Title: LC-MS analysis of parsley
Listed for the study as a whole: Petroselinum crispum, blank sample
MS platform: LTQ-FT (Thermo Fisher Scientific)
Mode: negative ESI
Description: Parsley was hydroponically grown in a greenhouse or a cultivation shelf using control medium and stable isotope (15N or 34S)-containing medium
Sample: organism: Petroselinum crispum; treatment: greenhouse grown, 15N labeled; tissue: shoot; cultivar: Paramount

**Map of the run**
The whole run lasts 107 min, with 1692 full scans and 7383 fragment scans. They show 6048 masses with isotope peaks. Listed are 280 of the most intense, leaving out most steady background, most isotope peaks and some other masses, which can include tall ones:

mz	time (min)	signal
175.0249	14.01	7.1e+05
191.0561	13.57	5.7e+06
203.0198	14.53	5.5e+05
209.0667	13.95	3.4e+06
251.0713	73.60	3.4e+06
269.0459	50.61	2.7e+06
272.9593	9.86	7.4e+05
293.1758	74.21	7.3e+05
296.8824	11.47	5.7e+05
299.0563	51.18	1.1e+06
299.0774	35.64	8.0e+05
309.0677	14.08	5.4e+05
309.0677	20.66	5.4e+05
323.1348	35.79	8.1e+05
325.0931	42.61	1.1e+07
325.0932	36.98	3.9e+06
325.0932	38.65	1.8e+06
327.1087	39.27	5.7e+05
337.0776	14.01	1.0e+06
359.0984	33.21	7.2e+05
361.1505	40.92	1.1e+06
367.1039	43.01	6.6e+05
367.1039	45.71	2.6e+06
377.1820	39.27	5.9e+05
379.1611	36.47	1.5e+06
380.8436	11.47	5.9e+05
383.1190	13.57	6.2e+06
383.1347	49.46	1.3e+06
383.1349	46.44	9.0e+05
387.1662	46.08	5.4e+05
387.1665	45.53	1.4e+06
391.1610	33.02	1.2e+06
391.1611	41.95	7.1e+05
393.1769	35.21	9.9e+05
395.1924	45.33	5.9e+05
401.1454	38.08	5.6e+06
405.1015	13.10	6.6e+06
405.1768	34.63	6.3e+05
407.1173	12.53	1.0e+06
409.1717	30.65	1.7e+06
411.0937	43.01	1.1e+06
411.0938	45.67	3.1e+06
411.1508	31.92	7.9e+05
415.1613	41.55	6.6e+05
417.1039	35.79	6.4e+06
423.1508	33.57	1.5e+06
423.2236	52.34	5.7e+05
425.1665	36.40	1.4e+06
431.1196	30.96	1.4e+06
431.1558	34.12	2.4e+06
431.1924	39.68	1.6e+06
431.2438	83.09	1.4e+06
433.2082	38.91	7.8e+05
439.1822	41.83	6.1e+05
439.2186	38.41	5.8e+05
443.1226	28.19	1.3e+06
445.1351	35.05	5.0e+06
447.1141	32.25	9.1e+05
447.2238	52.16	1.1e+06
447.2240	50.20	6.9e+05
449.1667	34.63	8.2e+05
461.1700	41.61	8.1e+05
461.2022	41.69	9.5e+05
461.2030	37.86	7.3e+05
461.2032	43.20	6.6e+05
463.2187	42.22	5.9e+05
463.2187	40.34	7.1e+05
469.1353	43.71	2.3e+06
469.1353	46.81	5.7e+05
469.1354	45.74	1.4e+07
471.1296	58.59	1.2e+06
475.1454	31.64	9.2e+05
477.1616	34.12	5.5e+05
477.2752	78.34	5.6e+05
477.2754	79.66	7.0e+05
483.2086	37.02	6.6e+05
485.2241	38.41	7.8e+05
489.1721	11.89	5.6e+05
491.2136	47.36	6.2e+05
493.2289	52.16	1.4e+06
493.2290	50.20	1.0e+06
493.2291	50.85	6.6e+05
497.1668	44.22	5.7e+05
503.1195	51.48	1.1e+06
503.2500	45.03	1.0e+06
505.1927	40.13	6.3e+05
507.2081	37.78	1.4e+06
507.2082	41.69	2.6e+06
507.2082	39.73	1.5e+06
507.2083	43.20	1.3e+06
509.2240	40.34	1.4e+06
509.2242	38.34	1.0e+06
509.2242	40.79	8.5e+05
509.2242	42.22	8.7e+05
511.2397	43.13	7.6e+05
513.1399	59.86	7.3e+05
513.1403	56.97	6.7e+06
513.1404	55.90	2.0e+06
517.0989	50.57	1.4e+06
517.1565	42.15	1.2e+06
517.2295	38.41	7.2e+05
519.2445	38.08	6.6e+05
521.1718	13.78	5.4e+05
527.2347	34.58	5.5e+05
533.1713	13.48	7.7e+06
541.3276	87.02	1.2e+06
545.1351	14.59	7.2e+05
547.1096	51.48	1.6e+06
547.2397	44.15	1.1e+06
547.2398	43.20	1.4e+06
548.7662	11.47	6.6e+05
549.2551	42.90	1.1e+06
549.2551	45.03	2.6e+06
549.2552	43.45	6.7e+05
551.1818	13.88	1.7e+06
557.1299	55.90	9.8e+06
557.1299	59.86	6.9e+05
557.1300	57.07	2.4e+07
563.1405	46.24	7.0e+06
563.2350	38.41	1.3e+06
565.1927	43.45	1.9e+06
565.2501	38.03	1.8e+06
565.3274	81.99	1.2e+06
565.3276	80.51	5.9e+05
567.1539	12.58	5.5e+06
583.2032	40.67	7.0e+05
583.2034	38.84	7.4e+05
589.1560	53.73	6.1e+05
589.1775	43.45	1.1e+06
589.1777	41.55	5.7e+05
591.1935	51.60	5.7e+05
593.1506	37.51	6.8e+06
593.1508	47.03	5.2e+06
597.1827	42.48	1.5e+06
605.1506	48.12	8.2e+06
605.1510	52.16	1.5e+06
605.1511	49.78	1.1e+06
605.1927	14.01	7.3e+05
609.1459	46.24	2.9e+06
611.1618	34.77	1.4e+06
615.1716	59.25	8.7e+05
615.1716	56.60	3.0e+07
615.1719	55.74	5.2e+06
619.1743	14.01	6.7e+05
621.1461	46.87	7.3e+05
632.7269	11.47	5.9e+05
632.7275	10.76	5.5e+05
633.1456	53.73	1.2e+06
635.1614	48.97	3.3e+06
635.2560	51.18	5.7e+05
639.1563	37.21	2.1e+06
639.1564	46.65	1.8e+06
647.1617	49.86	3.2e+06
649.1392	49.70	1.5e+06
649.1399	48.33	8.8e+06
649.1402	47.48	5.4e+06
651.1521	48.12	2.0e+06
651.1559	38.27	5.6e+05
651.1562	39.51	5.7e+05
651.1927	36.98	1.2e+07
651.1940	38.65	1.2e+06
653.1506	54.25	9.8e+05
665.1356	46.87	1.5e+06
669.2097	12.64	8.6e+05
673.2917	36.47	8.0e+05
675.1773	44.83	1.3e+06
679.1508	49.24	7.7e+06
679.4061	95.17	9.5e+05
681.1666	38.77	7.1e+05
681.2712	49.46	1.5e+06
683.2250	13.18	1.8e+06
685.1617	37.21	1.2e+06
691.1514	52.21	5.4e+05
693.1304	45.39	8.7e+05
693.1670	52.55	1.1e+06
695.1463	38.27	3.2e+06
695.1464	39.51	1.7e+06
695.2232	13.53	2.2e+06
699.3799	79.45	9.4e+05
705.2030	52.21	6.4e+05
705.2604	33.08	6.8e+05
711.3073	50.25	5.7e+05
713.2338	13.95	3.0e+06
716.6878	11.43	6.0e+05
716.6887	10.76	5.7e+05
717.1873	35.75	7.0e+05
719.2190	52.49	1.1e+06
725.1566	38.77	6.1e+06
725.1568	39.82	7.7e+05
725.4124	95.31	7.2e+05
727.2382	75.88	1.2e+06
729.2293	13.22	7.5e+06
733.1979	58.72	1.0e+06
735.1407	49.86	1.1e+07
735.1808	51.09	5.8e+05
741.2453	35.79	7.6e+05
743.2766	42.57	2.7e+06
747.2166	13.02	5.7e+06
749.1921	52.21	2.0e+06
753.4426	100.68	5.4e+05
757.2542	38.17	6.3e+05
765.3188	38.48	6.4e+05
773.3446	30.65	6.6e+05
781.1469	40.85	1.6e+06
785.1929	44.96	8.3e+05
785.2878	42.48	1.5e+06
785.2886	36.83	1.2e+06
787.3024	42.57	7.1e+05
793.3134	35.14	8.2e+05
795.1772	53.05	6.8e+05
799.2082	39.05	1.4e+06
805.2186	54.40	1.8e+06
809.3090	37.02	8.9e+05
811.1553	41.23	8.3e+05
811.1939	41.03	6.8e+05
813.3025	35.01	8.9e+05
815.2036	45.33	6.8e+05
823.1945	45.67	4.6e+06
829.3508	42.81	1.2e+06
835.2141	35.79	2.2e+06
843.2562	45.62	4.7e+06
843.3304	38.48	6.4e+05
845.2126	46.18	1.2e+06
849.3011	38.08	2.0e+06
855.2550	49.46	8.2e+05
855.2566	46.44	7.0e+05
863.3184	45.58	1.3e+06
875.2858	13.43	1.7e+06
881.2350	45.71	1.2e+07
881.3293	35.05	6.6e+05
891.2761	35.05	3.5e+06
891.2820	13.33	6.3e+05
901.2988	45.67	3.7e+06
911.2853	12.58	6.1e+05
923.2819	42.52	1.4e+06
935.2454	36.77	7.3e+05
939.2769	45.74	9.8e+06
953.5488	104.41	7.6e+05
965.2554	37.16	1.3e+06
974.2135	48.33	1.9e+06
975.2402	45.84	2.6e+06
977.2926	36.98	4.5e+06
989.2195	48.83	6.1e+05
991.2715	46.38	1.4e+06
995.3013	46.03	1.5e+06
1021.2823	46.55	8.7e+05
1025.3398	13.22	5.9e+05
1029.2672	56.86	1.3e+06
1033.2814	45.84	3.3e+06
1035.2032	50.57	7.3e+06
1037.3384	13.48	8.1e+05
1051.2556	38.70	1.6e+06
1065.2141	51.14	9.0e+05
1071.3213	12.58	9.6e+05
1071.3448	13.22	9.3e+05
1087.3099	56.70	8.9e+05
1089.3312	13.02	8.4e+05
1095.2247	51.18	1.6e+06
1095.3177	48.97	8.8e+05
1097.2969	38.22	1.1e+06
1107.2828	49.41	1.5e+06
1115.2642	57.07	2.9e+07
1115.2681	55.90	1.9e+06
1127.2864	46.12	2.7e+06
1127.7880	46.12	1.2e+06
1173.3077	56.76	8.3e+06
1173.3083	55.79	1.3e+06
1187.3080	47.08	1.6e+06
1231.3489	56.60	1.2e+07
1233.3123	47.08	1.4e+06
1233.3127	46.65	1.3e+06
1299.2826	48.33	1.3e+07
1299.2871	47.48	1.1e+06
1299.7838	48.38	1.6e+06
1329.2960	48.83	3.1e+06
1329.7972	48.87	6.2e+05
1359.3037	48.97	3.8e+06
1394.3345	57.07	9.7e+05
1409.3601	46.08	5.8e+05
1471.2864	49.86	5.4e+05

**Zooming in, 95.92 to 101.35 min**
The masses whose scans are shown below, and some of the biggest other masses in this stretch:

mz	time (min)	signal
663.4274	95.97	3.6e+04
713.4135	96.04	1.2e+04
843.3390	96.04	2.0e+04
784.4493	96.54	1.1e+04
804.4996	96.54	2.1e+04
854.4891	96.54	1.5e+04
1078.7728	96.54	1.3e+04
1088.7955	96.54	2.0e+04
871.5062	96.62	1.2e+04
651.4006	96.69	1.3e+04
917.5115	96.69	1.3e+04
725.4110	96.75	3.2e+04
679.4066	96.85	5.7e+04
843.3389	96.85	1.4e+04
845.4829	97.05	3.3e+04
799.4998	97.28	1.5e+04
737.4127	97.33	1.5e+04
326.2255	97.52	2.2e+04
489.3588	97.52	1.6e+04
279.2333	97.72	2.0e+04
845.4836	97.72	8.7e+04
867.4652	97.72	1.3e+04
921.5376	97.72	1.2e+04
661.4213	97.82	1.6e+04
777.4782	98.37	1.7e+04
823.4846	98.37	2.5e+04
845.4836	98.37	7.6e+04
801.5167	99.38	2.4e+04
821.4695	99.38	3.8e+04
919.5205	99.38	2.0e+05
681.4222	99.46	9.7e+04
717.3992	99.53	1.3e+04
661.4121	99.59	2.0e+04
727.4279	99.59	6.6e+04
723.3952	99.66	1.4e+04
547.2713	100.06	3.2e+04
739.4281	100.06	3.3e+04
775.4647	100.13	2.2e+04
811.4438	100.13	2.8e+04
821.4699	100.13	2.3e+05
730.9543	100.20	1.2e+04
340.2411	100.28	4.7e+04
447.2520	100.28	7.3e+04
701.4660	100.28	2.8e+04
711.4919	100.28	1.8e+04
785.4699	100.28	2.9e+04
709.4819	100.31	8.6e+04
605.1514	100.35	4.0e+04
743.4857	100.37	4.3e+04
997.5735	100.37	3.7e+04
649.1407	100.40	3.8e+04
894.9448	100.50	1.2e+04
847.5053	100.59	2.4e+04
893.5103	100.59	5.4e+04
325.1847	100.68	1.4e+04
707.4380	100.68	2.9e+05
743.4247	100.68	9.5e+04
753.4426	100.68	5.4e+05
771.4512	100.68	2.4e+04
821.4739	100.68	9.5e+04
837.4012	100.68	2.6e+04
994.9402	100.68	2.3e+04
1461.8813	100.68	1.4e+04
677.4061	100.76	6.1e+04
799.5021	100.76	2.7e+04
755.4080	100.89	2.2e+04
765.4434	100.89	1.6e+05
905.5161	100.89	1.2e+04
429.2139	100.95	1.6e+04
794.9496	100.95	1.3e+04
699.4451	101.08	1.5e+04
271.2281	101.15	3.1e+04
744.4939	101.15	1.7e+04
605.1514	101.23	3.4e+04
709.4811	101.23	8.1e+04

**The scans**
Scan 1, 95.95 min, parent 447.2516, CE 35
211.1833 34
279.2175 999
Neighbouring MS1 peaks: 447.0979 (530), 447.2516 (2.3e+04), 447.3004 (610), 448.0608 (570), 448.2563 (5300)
Best ion formula, uncertain: C22H40O7P-. A better scan would help confirm this.

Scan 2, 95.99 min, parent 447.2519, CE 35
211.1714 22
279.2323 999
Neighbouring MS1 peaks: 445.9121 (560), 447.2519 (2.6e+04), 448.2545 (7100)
Best ion formula, uncertain: C22H40O7P-. A better scan would help confirm this. (p = 0.71).
Ranked candidates for C22H41O7P [M-H]-:
  CCCCCC=CCC=CCCCCCCCC(=O)OCC(O)COP(=O)(O)OC: 0.17
  not listed: 0.83
Peak formulas, by exact mass:
  m/z 279.2323 C18H31O2- (loss of C4H9O5P)

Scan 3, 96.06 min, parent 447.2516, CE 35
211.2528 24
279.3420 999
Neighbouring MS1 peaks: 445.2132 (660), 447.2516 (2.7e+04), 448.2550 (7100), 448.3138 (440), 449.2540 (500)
Best ion formula, uncertain: C22H40O7P-. A better scan would help confirm this. Some main peaks are unassigned, so the spectrum may be mixed.

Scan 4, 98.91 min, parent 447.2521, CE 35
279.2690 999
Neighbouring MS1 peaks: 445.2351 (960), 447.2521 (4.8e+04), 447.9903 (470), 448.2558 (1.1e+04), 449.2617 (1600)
[M-H]- of C22H41O7P; a weak lead is CCCCCC=CCC=CCCCCCCCC(=O)OCC(O)COP(=O)(O)OC or something close to it. A better scan would help confirm this. (p = 0.51).
Peak formulas, by exact mass:
  m/z 279.2690 C19H35O- (loss of C3H5O6P)

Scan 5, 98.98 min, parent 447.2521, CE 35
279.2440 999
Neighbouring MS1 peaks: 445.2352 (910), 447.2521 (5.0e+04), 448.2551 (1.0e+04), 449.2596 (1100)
The ion is C22H40O7P-. A better scan would help confirm this.

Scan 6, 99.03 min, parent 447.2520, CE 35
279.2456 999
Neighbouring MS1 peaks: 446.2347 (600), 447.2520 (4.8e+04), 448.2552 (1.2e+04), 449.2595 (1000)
[M-H]- of C22H41O7P; a weak lead is CCCCCC=CCC=CCCCCCCCC(=O)OCC(O)COP(=O)(O)OC or something close to it. A better scan would help confirm this. (p = 0.51)

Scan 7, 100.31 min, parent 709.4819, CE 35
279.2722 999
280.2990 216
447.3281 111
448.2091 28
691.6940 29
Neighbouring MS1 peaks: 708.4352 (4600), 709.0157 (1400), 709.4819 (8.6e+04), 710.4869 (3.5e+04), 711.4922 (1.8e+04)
Best ion formula, uncertain: C40H70O8P-. A better scan would help confirm this. Some main peaks are unassigned, so the spectrum may be mixed.

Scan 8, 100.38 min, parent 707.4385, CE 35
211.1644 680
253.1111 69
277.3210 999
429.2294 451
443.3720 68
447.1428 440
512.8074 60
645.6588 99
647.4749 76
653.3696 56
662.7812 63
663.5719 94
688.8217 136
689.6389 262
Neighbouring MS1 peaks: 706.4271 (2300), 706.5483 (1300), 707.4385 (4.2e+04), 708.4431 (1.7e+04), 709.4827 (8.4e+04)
Best ion formula, uncertain: C39H63O11-. Another ion of the same compound would help confirm this. Some main peaks are unassigned, so the spectrum may be mixed.

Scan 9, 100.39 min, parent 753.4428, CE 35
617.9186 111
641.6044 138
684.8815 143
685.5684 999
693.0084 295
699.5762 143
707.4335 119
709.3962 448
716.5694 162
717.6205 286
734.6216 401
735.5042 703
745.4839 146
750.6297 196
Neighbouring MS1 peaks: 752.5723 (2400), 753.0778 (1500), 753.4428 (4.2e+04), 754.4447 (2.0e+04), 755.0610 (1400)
Best ion formula, uncertain: C40H65O13-. A better scan would help confirm this. Some main peaks are unassigned, so the spectrum may be mixed.

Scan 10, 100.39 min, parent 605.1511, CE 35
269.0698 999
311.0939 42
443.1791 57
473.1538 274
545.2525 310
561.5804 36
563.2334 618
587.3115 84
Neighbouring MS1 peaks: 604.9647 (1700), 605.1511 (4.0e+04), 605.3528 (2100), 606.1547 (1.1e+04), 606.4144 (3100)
The ion is C28H29O15-. A better scan would help confirm this. Some main peaks are unassigned, so the spectrum may be mixed.

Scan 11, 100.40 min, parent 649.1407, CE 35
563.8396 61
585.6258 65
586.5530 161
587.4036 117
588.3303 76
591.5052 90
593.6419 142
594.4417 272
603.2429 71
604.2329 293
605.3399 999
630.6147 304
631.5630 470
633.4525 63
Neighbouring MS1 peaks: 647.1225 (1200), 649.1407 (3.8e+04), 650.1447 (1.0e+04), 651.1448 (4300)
Best ion formula, uncertain: C29H29O17-. Some main peaks are unassigned, so the spectrum may be mixed.

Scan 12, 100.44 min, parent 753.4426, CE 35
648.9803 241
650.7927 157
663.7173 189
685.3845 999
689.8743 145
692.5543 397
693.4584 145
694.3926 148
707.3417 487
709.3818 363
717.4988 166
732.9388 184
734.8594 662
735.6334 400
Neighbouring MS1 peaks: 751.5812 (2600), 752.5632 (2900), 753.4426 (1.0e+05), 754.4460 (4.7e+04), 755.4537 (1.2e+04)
Best ion formula, uncertain: C40H65O13-. Some main peaks are unassigned, so the spectrum may be mixed.

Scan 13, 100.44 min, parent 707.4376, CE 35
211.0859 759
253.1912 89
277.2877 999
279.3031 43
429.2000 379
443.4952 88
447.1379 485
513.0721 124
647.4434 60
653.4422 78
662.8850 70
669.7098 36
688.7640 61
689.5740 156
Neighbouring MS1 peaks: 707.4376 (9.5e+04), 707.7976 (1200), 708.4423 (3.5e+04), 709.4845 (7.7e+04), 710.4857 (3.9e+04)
Best ion formula, uncertain: C39H63O11-. Another ion of the same compound would help confirm this. Some main peaks are unassigned, so the spectrum may be mixed.

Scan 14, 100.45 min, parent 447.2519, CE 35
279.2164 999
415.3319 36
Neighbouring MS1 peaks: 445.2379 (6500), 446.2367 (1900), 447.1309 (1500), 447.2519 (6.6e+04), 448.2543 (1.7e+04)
Best ion formula, uncertain: C22H40O7P-. A better scan would help confirm this.

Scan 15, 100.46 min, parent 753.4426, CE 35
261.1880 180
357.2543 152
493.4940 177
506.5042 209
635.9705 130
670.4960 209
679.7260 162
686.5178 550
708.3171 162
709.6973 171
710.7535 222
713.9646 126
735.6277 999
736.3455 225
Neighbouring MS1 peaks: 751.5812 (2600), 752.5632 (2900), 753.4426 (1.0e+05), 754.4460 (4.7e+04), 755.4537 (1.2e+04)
Best ion formula, uncertain: C40H65O13-. A better scan would help confirm this. Some main peaks are unassigned, so the spectrum may be mixed.

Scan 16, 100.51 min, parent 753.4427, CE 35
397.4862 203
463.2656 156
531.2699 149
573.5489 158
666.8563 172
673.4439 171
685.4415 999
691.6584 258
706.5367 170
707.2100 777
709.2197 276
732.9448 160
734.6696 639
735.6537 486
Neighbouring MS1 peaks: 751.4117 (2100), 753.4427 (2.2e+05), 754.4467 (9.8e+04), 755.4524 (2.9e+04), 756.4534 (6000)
Best ion formula, uncertain: C40H65O13-. A better scan would help confirm this. Some main peaks are unassigned, so the spectrum may be mixed.

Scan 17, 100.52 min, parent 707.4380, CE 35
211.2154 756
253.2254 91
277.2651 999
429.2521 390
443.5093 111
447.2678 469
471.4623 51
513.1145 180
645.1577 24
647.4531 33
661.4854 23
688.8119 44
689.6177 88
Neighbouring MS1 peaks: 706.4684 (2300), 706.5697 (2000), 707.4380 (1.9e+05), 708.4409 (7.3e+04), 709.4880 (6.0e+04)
Best ion formula, uncertain: C39H63O11-. Another ion of the same compound would help confirm this. Some main peaks are unassigned, so the spectrum may be mixed.

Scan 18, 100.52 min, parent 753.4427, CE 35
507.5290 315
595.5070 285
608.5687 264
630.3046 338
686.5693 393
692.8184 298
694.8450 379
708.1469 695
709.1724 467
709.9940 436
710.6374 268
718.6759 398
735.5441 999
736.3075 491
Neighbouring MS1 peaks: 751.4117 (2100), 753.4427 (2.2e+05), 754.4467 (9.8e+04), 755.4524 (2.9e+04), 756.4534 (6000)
Best ion formula, uncertain: C40H65O13-. Some main peaks are unassigned, so the spectrum may be mixed.

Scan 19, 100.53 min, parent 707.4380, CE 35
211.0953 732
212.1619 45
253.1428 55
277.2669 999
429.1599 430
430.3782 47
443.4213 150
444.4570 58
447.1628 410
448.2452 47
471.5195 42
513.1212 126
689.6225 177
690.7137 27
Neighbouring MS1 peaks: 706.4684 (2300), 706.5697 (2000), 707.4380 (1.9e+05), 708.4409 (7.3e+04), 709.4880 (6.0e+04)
Best ion formula, uncertain: C39H63O11-. Another ion of the same compound would help confirm this. Some main peaks are unassigned, so the spectrum may be mixed.

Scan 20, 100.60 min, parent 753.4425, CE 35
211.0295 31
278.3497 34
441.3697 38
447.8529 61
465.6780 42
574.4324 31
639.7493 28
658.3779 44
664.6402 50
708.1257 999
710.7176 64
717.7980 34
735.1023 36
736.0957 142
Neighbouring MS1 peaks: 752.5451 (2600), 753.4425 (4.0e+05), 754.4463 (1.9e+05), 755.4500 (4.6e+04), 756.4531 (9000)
Best ion formula, uncertain: C40H65O13-. Some main peaks are unassigned, so the spectrum may be mixed.

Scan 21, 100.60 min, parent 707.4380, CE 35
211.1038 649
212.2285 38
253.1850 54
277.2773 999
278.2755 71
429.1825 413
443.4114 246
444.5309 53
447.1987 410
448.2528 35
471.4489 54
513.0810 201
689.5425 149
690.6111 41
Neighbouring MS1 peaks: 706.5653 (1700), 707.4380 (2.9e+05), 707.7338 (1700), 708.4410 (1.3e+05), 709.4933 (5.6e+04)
Best ion formula, uncertain: C39H63O11-. Another ion of the same compound would help confirm this. Some main peaks are unassigned, so the spectrum may be mixed.

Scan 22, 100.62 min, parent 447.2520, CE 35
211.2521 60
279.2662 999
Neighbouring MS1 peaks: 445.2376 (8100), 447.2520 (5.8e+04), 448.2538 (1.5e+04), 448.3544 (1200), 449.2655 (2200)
Best ion formula, uncertain: C22H40O7P-. A better scan would help confirm this. Some main peaks are unassigned, so the spectrum may be mixed.

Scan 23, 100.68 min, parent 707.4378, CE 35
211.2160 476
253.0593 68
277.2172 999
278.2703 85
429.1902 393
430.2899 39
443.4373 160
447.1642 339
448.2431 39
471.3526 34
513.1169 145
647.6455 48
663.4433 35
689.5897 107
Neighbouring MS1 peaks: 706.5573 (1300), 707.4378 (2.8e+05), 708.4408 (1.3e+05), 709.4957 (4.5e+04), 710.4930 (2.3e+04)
Best ion formula, uncertain: C39H63O11-. Another ion of the same compound would help confirm this. Some main peaks are unassigned, so the spectrum may be mixed.

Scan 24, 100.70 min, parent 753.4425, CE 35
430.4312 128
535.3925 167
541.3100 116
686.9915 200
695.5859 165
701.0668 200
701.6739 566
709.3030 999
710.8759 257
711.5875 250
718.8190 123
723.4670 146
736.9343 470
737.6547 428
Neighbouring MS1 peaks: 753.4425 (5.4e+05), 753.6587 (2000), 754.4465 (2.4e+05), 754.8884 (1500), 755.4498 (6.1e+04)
Best ion formula, uncertain: C40H65O13-. Some main peaks are unassigned, so the spectrum may be mixed.

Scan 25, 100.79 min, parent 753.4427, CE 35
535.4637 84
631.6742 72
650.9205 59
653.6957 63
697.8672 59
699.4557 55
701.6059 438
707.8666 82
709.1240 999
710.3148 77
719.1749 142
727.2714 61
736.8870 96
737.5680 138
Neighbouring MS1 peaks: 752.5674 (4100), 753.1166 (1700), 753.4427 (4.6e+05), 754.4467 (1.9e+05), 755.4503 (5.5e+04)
Best ion formula, uncertain: C40H65O13-. A better scan would help confirm this. Some main peaks are unassigned, so the spectrum may be mixed.

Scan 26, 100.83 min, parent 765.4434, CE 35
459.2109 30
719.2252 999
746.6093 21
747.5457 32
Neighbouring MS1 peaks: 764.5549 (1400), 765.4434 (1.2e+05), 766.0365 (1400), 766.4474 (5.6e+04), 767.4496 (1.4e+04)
Best ion formula, uncertain: C41H65O13-. A better scan would help confirm this. Some main peaks are unassigned, so the spectrum may be mixed.

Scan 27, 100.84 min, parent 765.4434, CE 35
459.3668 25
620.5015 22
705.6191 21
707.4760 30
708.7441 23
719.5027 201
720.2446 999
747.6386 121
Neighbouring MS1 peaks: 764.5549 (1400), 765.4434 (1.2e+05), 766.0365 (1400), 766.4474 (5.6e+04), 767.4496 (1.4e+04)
Best ion formula, uncertain: C41H65O13-. A better scan would help confirm this. Some main peaks are unassigned, so the spectrum may be mixed.

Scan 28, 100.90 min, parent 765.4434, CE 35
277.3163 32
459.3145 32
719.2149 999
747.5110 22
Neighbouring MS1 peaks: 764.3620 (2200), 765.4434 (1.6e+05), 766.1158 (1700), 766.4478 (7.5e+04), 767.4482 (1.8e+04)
Best ion formula, uncertain: C41H65O13-. A better scan would help confirm this. Some main peaks are unassigned, so the spectrum may be mixed.

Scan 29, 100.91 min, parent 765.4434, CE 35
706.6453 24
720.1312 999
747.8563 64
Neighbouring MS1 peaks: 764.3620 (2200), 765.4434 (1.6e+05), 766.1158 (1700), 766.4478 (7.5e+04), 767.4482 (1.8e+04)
Best ion formula, uncertain: C41H65O13-. A better scan would help confirm this. Some main peaks are unassigned, so the spectrum may be mixed.

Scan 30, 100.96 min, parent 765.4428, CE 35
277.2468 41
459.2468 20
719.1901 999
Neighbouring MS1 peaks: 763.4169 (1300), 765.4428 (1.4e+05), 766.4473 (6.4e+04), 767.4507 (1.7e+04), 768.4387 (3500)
Best ion formula, uncertain: C41H65O13-. A better scan would help confirm this. Some main peaks are unassigned, so the spectrum may be mixed.

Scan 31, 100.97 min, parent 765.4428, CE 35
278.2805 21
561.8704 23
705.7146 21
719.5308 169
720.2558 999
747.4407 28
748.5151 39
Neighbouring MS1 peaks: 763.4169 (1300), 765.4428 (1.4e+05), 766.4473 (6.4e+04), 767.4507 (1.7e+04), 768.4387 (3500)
Best ion formula, uncertain: C41H65O13-. A better scan would help confirm this. Some main peaks are unassigned, so the spectrum may be mixed.

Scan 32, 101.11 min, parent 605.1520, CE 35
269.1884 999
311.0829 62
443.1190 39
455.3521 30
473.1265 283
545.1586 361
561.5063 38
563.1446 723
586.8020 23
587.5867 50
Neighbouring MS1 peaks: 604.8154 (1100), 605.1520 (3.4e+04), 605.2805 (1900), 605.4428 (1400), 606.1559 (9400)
The ion is C28H29O15-. A better scan would help confirm this.

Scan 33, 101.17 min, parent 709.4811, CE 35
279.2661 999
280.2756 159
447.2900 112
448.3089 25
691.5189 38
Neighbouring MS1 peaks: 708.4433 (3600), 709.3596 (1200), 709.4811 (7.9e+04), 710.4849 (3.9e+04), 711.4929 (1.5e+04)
The ion is C40H70O8P-. A better scan would help confirm this. Some main peaks are unassigned, so the spectrum may be mixed.

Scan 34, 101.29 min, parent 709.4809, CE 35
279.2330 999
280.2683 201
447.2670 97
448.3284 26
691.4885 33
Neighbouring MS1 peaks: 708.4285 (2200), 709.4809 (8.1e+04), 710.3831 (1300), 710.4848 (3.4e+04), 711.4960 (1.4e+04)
Likely formula C40H71O8P ([M-H]-, ion C40H70O8P-). (p = 0.94). Class: Glycerophospholipids.
Peak formulas, by exact mass:
  m/z 447.2670 C26H40O4P-
  m/z 279.2330 C18H31O2-

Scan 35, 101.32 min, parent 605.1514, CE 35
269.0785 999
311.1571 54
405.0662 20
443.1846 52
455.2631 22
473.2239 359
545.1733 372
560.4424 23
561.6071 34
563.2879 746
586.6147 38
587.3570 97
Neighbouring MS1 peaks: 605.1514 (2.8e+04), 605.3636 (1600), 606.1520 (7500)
Best ion formula, uncertain: C28H29O15-. Some main peaks are unassigned, so the spectrum may be mixed.

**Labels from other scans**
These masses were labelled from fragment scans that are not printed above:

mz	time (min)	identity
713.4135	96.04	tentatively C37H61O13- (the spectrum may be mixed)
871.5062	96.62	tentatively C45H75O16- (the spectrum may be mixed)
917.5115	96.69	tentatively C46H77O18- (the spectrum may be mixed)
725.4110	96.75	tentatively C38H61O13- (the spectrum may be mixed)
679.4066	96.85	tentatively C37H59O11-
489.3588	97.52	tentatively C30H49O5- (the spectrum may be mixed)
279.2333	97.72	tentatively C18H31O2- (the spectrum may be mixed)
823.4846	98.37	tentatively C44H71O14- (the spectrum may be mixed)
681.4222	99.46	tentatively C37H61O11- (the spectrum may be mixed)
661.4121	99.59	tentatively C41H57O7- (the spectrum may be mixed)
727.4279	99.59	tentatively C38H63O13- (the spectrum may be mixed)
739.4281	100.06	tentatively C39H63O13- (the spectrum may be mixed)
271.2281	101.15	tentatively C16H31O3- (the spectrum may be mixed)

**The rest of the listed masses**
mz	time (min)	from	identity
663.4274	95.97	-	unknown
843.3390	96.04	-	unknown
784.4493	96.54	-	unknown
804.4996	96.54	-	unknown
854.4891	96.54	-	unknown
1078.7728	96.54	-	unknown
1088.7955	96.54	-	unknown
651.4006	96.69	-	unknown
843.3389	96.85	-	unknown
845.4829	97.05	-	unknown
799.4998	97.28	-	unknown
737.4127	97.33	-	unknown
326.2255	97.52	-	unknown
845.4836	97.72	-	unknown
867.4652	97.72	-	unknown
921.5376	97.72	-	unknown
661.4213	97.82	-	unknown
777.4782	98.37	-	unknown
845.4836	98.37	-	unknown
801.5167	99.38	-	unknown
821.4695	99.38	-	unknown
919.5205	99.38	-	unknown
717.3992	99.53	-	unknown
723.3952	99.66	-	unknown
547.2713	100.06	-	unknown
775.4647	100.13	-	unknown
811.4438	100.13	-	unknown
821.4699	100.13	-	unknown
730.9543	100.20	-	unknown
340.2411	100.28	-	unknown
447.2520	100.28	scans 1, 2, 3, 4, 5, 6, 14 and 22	tentatively CCCCCC=CCC=CCCCCCCCC(=O)OCC(O)COP(=O)(O)OC or an isomer, C22H41O7P [M-H]-
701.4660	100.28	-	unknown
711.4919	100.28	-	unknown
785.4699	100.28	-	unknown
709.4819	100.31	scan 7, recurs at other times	tentatively C40H70O8P- (the spectrum may be mixed) (perhaps background, or a peak's tail)
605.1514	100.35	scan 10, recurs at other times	probably C28H29O15- (the spectrum may be mixed) (perhaps background, or a peak's tail)
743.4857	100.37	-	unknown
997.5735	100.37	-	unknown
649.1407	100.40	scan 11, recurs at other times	tentatively C29H29O17- (the spectrum may be mixed) (perhaps background, or a peak's tail)
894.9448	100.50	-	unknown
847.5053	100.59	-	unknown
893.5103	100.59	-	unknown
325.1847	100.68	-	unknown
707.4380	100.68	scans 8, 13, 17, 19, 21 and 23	tentatively C39H63O11- (the spectrum may be mixed)
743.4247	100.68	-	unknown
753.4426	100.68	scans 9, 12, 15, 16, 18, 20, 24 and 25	tentatively C40H65O13- (the spectrum may be mixed)
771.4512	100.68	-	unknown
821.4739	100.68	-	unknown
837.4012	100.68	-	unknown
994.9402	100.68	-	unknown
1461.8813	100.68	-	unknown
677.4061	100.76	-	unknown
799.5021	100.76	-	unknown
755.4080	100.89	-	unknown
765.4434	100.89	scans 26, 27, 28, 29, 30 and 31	tentatively C41H65O13- (the spectrum may be mixed)
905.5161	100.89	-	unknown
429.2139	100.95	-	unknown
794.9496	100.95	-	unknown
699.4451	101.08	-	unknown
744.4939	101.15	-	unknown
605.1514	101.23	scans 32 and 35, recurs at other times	probably C28H29O15- (perhaps background, or a peak's tail)
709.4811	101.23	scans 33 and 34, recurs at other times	probably C40H71O8P [M-H]- (perhaps background, or a peak's tail)